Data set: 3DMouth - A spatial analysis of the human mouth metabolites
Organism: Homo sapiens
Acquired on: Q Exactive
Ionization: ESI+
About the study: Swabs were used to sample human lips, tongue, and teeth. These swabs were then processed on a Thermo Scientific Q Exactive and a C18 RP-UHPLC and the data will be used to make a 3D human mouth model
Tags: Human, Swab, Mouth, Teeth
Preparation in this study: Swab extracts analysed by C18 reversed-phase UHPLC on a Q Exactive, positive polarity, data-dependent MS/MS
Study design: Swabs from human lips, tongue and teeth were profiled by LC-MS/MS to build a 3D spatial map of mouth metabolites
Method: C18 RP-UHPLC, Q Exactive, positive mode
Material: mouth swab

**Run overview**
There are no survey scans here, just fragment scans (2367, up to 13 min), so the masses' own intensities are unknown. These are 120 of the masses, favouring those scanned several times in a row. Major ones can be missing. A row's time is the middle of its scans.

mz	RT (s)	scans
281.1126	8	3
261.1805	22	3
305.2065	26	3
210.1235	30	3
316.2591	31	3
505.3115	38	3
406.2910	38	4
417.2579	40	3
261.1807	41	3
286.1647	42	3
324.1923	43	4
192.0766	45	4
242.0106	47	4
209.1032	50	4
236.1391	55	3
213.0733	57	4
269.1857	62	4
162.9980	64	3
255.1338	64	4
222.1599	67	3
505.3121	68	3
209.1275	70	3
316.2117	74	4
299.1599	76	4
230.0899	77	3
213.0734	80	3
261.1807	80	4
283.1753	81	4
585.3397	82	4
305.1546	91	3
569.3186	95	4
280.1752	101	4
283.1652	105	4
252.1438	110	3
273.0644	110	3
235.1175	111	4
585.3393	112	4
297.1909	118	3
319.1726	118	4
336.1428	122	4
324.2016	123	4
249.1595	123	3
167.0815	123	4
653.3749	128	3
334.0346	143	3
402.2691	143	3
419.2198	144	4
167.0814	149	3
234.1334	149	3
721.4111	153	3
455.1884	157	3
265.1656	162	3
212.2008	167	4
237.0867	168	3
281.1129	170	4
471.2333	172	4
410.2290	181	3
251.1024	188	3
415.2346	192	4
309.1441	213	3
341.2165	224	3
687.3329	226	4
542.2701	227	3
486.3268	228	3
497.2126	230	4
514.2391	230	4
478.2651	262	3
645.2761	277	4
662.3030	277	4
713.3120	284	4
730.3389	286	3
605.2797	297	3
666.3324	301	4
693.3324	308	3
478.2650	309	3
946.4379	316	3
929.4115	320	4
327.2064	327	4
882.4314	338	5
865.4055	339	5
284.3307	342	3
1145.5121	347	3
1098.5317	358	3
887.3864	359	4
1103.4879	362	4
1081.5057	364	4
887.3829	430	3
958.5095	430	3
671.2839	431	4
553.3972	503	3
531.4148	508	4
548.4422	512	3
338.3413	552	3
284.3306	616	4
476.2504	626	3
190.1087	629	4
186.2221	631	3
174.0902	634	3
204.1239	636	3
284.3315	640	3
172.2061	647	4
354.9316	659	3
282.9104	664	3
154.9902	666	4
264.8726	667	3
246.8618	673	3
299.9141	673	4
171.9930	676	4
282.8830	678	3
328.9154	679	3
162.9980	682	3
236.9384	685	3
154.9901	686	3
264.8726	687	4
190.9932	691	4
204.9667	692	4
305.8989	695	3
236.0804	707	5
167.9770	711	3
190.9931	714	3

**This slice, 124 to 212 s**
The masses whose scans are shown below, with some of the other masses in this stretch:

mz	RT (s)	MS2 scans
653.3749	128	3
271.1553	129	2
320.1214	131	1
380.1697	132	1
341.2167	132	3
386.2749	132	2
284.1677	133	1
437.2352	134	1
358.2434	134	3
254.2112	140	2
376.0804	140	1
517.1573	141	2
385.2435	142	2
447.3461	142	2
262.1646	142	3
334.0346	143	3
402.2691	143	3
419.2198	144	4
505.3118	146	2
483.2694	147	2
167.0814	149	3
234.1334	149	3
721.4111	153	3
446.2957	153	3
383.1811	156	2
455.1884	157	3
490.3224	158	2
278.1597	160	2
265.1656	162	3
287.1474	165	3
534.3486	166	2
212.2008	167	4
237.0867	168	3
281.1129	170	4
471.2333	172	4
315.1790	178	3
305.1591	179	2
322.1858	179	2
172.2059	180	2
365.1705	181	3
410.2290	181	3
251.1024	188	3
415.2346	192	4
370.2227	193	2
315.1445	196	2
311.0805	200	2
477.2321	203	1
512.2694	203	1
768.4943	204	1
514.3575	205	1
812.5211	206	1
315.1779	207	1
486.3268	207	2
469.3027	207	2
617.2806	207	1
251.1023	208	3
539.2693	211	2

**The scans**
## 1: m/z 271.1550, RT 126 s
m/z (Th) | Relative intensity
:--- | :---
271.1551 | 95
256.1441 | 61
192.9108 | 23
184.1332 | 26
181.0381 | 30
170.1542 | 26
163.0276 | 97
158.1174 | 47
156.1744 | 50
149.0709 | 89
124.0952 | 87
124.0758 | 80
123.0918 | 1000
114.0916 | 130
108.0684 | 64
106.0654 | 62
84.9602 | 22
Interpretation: Tentative composition C15H19N4O+. Confidence 0.54.
Chance of each structure for C15H18N4O [M+H]+:
- 1,3-bis(5-amino-2-methylphenyl)urea, Cc1ccc(N)cc1NC(=O)Nc1cc(N)ccc1C: 0.23
- 1,3-bis(3-amino-4-methylphenyl)urea, Cc1ccc(NC(=O)Nc2ccc(C)c(N)c2)cc1N: 0.07
- other: 0.70
Peaks:
- 271.1551 = C15H19N4O+ precursor
- 149.0709 = C8H9N2O+
- 124.0758 = C7H10NO+
- 123.0918 = C7H11N2+
- 114.0916 = C6H12NO+
- 106.0654 = C7H8N+

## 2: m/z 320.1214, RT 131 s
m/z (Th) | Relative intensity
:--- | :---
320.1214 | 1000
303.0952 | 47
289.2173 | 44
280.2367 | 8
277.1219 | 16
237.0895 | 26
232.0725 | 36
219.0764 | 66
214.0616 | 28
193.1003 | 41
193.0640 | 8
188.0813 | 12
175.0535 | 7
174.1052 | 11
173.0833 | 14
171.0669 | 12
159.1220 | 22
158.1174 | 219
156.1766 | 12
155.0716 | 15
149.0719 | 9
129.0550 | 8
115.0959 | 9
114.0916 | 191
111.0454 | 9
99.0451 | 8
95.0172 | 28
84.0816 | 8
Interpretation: C13H19N3NaO5+; most likely C13H19N3O5 as [M+Na]+. No structure assigned. Confidence 0.73.
Peaks:
- 320.1214 = C13H19N3NaO5+ precursor
- 303.0952 = C13H16N2NaO5+ (loss of NH3)
- 237.0895 = C11H13N2O4+ (loss of C2H6NNaO)
- 171.0669 = C8H11O4+
- 158.1174 = C8H16NO2+
- 149.0719 = C8H9N2O+
- 114.0916 = C6H12NO+
- 111.0454 = C6H7O2+

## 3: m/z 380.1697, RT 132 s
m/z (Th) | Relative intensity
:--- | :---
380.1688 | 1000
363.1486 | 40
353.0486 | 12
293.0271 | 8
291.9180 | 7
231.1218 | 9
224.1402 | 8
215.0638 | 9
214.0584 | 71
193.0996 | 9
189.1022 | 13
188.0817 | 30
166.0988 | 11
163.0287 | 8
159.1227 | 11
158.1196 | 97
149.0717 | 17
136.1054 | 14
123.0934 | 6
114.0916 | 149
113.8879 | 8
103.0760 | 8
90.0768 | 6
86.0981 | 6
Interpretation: Tentative composition C18H23N5NaO3+. Confidence 0.67.
Peaks:
- 380.1688 = C18H23N5NaO3+ precursor
- 231.1218 = C10H16N4NaO+
- 214.0584 = C9H9N3NaO2+
- 166.0988 = C8H12N3O+
- 158.1196 = C8H16NO2+
- 149.0717 = C8H9N2O+
- 123.0934 = C7H11N2+
- 114.0916 = C6H12NO+
- 103.0760 = C5H11O2+

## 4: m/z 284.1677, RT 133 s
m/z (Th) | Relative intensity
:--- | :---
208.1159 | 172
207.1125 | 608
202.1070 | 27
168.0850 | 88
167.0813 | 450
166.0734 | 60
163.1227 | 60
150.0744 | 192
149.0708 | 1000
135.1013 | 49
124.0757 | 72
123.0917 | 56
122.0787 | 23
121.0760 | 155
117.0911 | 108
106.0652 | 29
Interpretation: Tentative composition C14H23N2O4+. The selected precursor is its M+1 isotope peak. Confidence 0.59.

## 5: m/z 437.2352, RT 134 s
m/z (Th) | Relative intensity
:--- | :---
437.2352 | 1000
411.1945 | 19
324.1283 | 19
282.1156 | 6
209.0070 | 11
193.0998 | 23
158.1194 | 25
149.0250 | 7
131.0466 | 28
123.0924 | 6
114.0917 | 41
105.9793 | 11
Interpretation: The ion is C18H38NaO10+. This ion alone may not settle the call.

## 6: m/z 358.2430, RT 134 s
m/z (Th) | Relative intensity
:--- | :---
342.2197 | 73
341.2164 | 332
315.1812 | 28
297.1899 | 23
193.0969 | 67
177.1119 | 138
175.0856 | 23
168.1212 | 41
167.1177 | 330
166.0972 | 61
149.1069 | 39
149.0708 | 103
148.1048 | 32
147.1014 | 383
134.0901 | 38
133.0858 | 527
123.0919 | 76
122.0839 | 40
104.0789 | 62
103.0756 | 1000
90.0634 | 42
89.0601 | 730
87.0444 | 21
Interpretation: Likely COCCOCCOCCOCCOCCOCCOCCO (C15H32O8, [M+NH4]+). Confidence 0.75. Likely class: Organooxygen compounds.
Chance of each structure for C15H32O8 [M+NH4]+:
- COCCOCCOCCOCCOCCOCCOCCO: 0.75
- other: 0.25
Peaks:
- 341.2164 = C15H33O8+ (loss of NH3)
- 177.1119 = C8H17O4+
- 147.1014 = C7H15O3+ (*CCOCCOCCOC)
- 133.0858 = C6H13O3+
- 103.0756 = C5H11O2+ (*CCOCCOC)
- 89.0601 = C4H9O2+

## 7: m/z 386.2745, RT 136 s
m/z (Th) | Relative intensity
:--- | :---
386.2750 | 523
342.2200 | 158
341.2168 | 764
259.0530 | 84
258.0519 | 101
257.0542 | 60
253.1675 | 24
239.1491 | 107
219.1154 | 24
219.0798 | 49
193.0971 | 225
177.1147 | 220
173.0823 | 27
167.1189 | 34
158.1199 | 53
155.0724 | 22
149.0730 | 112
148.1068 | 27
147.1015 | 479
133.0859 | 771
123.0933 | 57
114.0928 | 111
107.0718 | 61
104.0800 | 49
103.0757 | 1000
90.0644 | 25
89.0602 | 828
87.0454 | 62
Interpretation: Tentative composition C17H40NO8+. Confidence 0.59.
Peaks:
- 386.2750 = C17H40NO8+ precursor
- 341.2168 = C15H33O8+ (loss of C2H7N)
- 239.1491 = C10H23O6+
- 147.1015 = C7H15O3+
- 133.0859 = C6H13O3+
- 107.0718 = C4H11O3+
- 103.0757 = C5H11O2+
- 89.0602 = C4H9O2+
- 87.0454 = C4H7O2+

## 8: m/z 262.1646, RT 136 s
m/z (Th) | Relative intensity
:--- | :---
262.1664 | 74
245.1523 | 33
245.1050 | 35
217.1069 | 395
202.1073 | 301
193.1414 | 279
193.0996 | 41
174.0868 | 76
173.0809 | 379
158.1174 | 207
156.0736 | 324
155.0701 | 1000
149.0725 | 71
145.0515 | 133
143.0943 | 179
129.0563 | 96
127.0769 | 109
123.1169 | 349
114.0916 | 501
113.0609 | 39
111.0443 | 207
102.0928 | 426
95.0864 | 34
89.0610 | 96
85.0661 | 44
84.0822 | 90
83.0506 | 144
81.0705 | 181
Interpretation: C12H24NO5+; most likely C12H23NO5 as [M+H]+. No structure assigned. A better scan would help confirm this. Confidence 0.80.
Peaks:
- 262.1664 = C12H24NO5+ precursor
- 217.1069 = C10H17O5+ (loss of C2H7N)
- 202.1073 = C9H16NO4+ (loss of C3H8O)
- 158.1174 = C8H16NO2+
- 145.0515 = C6H9O4+
- 129.0563 = C6H9O3+
- 127.0769 = C7H11O2+
- 123.1169 = C9H15+
- 114.0916 = C6H12NO+
- 111.0443 = C6H7O2+
- 102.0928 = C5H12NO+
- 89.0610 = C4H9O2+
- 85.0661 = C5H9O+
- 84.0822 = C5H10N+
- 83.0506 = C5H7O+
- 81.0705 = C6H9+

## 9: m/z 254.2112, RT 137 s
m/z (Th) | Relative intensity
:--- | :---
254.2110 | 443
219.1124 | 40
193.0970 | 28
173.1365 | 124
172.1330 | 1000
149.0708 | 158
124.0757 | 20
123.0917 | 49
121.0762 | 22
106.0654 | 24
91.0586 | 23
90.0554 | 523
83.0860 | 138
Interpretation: The ion is C15H28NO2+. A better scan would help confirm this. Confidence 0.92.
Peaks:
- 254.2110 = C15H28NO2+ precursor
- 172.1330 = C9H18NO2+ (loss of C6H10)
- 90.0554 = C3H8NO2+
- 83.0860 = C6H11+

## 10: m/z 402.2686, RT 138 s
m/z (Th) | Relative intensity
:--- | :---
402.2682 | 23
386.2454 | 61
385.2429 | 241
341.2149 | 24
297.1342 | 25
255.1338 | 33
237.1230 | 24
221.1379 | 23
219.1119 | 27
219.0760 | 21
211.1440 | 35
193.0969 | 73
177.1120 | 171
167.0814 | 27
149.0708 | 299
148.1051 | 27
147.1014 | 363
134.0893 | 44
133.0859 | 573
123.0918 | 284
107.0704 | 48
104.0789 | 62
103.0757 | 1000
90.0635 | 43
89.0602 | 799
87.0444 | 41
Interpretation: Likely COCCOCCOCCOCCOCCOCCOCCOCCO (C17H36O9, [M+NH4]+). Confidence 0.76.
Chance of each structure for C17H36O9 [M+NH4]+:
- COCCOCCOCCOCCOCCOCCOCCOCCO: 0.76
- other: 0.24
Peaks:
- 402.2682 = C17H40NO9+ precursor
- 385.2429 = C17H37O9+ (loss of NH3)
- 177.1120 = C8H17O4+
- 147.1014 = C7H15O3+ (*CCOCCOCCOC)
- 133.0859 = C6H13O3+
- 107.0704 = C4H11O3+ (*OCCOCCO)
- 103.0757 = C5H11O2+ (*CCOCCOC)
- 89.0602 = C4H9O2+
- 87.0444 = C4H7O2+

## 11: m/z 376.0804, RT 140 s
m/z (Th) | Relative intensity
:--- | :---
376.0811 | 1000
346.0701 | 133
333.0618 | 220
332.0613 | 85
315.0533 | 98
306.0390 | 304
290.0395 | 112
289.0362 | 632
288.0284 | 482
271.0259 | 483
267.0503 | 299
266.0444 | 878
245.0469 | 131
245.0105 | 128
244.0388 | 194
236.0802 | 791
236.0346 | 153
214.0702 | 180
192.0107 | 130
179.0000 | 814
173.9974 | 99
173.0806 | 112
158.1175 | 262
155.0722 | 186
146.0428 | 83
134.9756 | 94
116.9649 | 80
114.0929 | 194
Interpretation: Tentative formulas, best first: C13H18N3O8S+ 0.45. Mass differences fit CH2O to 346.0701, C5H8O4 to 244.0388.

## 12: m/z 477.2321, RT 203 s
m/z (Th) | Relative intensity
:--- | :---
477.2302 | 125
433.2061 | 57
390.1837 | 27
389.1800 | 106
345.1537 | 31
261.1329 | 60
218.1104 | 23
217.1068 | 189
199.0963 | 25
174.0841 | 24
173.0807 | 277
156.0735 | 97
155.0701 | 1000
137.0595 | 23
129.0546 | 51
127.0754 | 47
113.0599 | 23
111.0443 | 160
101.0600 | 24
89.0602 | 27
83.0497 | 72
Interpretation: C22H37O11+; most likely C22H36O11 as [M+H]+. No structure assigned. Confidence 0.79.
Chance of each structure for C22H36O11 [M+H]+:
- O=C1CCCCC(=O)OCCOCCOC(=O)CCCCC(=O)OCCOCCOCCO1 (in silico): 0.20
- other: 0.80
Peaks:
- 477.2302 = C22H37O11+ precursor
- 433.2061 = C20H33O10+ (loss of C2H4O)
- 389.1800 = C18H29O9+ (loss of C4H8O2)
- 261.1329 = C12H21O6+
- 217.1068 = C10H17O5+
- 129.0546 = C6H9O3+
- 127.0754 = C7H11O2+
- 111.0443 = C6H7O2+
- 83.0497 = C5H7O+

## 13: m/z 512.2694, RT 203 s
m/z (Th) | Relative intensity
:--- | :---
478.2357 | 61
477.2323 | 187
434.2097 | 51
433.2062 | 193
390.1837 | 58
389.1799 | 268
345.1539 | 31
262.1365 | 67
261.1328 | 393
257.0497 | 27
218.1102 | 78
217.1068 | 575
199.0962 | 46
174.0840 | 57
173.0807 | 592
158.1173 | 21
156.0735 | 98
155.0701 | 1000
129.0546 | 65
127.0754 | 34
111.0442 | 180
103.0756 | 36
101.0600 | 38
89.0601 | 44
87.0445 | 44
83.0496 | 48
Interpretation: Tentative composition C22H42NO12+. Confidence 0.55.
Chance of each structure for C22H38O12 [M+NH4]+:
- O=C(CCCCC(=O)OCCOC(=O)CCCCC(=O)OCCOCCO)OCCOCCO (in silico): 0.15
- other: 0.85
Peaks:
- 477.2323 = C22H37O11+ (loss of H2O + NH3)
- 433.2062 = C20H33O10+
- 261.1328 = C12H21O6+
- 217.1068 = C10H17O5+
- 199.0962 = C10H15O4+
- 129.0546 = C6H9O3+
- 111.0442 = C6H7O2+
- 89.0601 = C4H9O2+
- 87.0445 = C4H7O2+
- 83.0496 = C5H7O+

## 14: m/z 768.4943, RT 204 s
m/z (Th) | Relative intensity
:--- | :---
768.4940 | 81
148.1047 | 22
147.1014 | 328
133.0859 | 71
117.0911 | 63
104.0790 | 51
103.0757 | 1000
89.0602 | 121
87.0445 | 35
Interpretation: [M+NH4]+ of C34H70O17; best candidate, uncertain: COCCOCCOCCOCCOCCOCCOCCOCCOCCOCCOCCOCCOCCOCCOCCOCCOC. Confidence 0.64.
Chance of each structure for C34H70O17 [M+NH4]+:
- COCCOCCOCCOCCOCCOCCOCCOCCOCCOCCOCCOCCOCCOCCOCCOCCOC: 0.64
- other: 0.36
Peaks:
- 768.4940 = C34H74NO17+ precursor
- 147.1014 = C7H15O3+
- 133.0859 = C6H13O3+
- 117.0911 = C6H13O2+
- 103.0757 = C5H11O2+
- 89.0602 = C4H9O2+

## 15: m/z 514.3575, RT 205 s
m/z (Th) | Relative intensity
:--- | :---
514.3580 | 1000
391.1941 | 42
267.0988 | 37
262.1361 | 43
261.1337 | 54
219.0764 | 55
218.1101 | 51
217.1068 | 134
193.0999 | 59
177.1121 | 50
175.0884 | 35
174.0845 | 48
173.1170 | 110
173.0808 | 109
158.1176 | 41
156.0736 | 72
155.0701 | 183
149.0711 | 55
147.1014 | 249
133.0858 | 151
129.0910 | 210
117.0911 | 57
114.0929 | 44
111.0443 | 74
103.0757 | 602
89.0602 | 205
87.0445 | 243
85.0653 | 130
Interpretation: Small ions: 89.0602 C4H9O2+, 87.0445 C4H7O2+.

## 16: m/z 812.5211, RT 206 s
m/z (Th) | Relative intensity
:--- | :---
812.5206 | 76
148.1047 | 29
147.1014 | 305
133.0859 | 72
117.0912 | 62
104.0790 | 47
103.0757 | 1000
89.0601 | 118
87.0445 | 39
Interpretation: [M+NH4]+ of C36H74O18; best candidate, uncertain: COCCOCCOCCOCCOCCOCCOCCOCCOCCOCCOCCOCCOCCOCCOCCOCCOCCOC. Confidence 0.58. Likely class: Organooxygen compounds.
Chance of each structure for C36H74O18 [M+NH4]+:
- COCCOCCOCCOCCOCCOCCOCCOCCOCCOCCOCCOCCOCCOCCOCCOCCOCCOC: 0.58
- COCCOCCOCCOCCOCCOCC(COCCOCCOCCOCCOCCOC)OCCOCCOCCOCCOCCOC: 0.05
- other: 0.37
Peaks:
- 812.5206 = C36H78NO18+ precursor
- 147.1014 = C7H15O3+
- 133.0859 = C6H13O3+
- 117.0912 = C6H13O2+
- 103.0757 = C5H11O2+
- 89.0601 = C4H9O2+

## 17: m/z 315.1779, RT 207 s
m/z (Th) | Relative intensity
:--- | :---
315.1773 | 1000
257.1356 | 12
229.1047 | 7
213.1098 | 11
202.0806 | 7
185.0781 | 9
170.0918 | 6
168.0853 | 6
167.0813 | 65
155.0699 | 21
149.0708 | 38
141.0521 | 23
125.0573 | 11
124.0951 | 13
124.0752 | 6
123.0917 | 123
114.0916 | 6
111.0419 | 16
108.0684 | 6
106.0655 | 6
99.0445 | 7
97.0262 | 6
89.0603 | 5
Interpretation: Tentative composition C14H28NaO6+.

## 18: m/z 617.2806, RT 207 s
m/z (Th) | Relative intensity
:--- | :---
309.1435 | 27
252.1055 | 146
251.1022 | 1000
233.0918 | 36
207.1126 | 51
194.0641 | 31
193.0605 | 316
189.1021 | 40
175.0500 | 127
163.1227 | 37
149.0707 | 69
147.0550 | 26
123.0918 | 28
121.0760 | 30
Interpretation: Tentative composition C30H41N4O10+. Confidence 0.84.
Peaks:
- 207.1126 = C11H15N2O2+
- 193.0605 = C9H9N2O3+
- 175.0500 = C9H7N2O2+
- 149.0707 = C8H9N2O+

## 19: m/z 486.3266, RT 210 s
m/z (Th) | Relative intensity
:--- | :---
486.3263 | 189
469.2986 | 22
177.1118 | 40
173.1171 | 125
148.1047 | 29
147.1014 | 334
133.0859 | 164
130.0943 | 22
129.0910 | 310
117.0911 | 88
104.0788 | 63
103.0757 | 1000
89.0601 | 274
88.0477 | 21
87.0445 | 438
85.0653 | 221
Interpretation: [M+NH4]+ of C22H44O10; best candidate, uncertain: C=CCOCCOCCOCCOCCOCCOCCOCCOCCOCCOC. Confidence 0.61.
Chance of each structure for C22H44O10 [M+NH4]+:
- C=CCOCCOCCOCCOCCOCCOCCOCCOCCOCCOC: 0.61
- other: 0.39
Peaks:
- 486.3263 = C22H48NO10+ precursor
- 177.1118 = C8H17O4+
- 173.1171 = C9H17O3+
- 147.1014 = C7H15O3+
- 133.0859 = C6H13O3+
- 129.0910 = C7H13O2+
- 117.0911 = C6H13O2+
- 103.0757 = C5H11O2+
- 89.0601 = C4H9O2+
- 87.0445 = C4H7O2+
- 85.0653 = C5H9O+

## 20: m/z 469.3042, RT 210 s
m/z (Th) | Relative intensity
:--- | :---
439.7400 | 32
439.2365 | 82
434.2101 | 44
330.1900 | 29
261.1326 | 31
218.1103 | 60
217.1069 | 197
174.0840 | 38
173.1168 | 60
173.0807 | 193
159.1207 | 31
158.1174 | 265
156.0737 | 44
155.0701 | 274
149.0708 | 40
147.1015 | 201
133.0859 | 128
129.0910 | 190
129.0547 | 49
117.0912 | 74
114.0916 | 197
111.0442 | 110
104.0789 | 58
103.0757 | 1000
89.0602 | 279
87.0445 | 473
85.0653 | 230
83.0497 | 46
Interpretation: Elutes with scan 19, and together they fit one molecule, C22H44O10, as [M+NH4]+ there and [M+H]+ here. That would make the ion C22H45O10+.
Peaks:
- 217.1069 = C10H17O5+
- 173.1168 = C9H17O3+
- 147.1015 = C7H15O3+
- 133.0859 = C6H13O3+
- 129.0910 = C7H13O2+
- 129.0547 = C6H9O3+
- 117.0912 = C6H13O2+
- 111.0442 = C6H7O2+
- 103.0757 = C5H11O2+
- 89.0602 = C4H9O2+
- 87.0445 = C4H7O2+
- 85.0653 = C5H9O+
- 83.0497 = C5H7O+

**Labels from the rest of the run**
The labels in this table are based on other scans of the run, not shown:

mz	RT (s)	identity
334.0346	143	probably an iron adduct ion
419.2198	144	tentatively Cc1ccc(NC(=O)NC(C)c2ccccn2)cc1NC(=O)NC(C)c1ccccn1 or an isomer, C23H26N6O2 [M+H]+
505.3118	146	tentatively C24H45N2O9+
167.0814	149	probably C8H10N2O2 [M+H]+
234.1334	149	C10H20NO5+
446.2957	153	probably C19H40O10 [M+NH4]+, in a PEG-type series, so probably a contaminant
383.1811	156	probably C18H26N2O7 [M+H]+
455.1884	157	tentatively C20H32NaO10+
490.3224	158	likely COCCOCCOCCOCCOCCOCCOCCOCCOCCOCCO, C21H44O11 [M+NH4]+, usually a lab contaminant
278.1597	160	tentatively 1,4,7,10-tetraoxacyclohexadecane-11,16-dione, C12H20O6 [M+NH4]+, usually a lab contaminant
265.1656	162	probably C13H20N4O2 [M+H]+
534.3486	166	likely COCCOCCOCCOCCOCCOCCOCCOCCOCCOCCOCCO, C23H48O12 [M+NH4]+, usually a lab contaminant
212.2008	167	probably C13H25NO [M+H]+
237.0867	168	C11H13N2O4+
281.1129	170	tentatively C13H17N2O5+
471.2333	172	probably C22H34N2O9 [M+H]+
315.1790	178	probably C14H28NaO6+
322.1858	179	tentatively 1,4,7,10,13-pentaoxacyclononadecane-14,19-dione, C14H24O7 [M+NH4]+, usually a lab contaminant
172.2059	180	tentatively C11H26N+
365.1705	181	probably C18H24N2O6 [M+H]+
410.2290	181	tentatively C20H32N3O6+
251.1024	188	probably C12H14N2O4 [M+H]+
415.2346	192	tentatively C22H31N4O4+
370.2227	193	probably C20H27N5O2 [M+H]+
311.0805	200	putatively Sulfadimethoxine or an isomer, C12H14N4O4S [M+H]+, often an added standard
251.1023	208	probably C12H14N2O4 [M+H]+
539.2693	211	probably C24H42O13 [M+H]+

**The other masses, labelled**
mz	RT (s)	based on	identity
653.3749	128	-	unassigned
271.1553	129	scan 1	tentatively C15H19N4O+
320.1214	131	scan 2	probably C13H19N3O5 [M+Na]+
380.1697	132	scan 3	tentatively C18H23N5NaO3+
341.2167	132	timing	probably [M+H]+ of the molecule that gives 358.2434 (likely COCCOCCOCCOCCOCCOCCOCCO), usually a lab contaminant
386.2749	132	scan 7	tentatively C17H40NO8+, in a PEG-type series, so probably a contaminant
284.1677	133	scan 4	perhaps an isotope peak of C14H23N2O4+
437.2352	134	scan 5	probably C18H38NaO10+
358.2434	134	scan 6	likely COCCOCCOCCOCCOCCOCCOCCO, C15H32O8 [M+NH4]+, usually a lab contaminant
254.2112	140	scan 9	probably C15H28NO2+
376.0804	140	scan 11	unassigned
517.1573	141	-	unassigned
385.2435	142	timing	probably [M+H]+ of the molecule that gives 402.2691 (likely COCCOCCOCCOCCOCCOCCOCCOCCO), usually a lab contaminant
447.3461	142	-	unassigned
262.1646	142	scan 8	probably C12H23NO5 [M+H]+
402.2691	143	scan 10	likely COCCOCCOCCOCCOCCOCCOCCOCCO, C17H36O9 [M+NH4]+, usually a lab contaminant
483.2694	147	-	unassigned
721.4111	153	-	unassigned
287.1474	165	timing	probably [M+Na]+ of the molecule that gives 265.1656 (C13H20N4O2)
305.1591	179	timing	probably [M+H]+ of the molecule that gives 322.1858 (C14H24O7), usually a lab contaminant
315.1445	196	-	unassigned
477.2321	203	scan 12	probably C22H36O11 [M+H]+
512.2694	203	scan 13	tentatively C22H42NO12+
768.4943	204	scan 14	tentatively COCCOCCOCCOCCOCCOCCOCCOCCOCCOCCOCCOCCOCCOCCOCCOCCOC, C34H70O17 [M+NH4]+, usually a lab contaminant
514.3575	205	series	likely a PEG-type polymer or detergent, one of a series 44.026 Da apart in neutral mass
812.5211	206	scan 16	tentatively COCCOCCOCCOCCOCCOCCOCCOCCOCCOCCOCCOCCOCCOCCOCCOCCOCCOC, C36H74O18 [M+NH4]+, usually a lab contaminant
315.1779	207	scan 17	tentatively C14H28NaO6+
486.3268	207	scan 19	tentatively C=CCOCCOCCOCCOCCOCCOCCOCCOCCOCCOC, C22H44O10 [M+NH4]+, usually a lab contaminant
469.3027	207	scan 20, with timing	probably [M+H]+ of the molecule that gives 486.3268 (tentatively C=CCOCCOCCOCCOCCOCCOCCOCCOCCOCCOC), usually a lab contaminant
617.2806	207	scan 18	tentatively C30H41N4O10+

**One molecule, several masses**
- At 134 s, 2 masses probably come from one molecule, likely COCCOCCOCCOCCOCCOCCOCCO (C15H32O8), usually a lab contaminant: 358.2434 [M+NH4]+ and 341.2167 [M+H]+.
- At 143 s, 2 masses probably come from one molecule, likely COCCOCCOCCOCCOCCOCCOCCOCCO (C17H36O9), usually a lab contaminant: 402.2691 [M+NH4]+ and 385.2435 [M+H]+.
- At 162 s, 2 masses probably come from one molecule, C13H20N4O2: 265.1656 [M+H]+ and 287.1474 [M+Na]+.
- At 179 s, 2 masses probably come from one molecule, tentatively 1,4,7,10,13-pentaoxacyclononadecane-14,19-dione (C14H24O7), usually a lab contaminant: 322.1858 [M+NH4]+ and 305.1591 [M+H]+.
- At 207 s, 2 masses probably come from one molecule, tentatively C=CCOCCOCCOCCOCCOCCOCCOCCOCCOCCOC (C22H44O10), usually a lab contaminant: 486.3268 [M+NH4]+ and 469.3027 [M+H]+.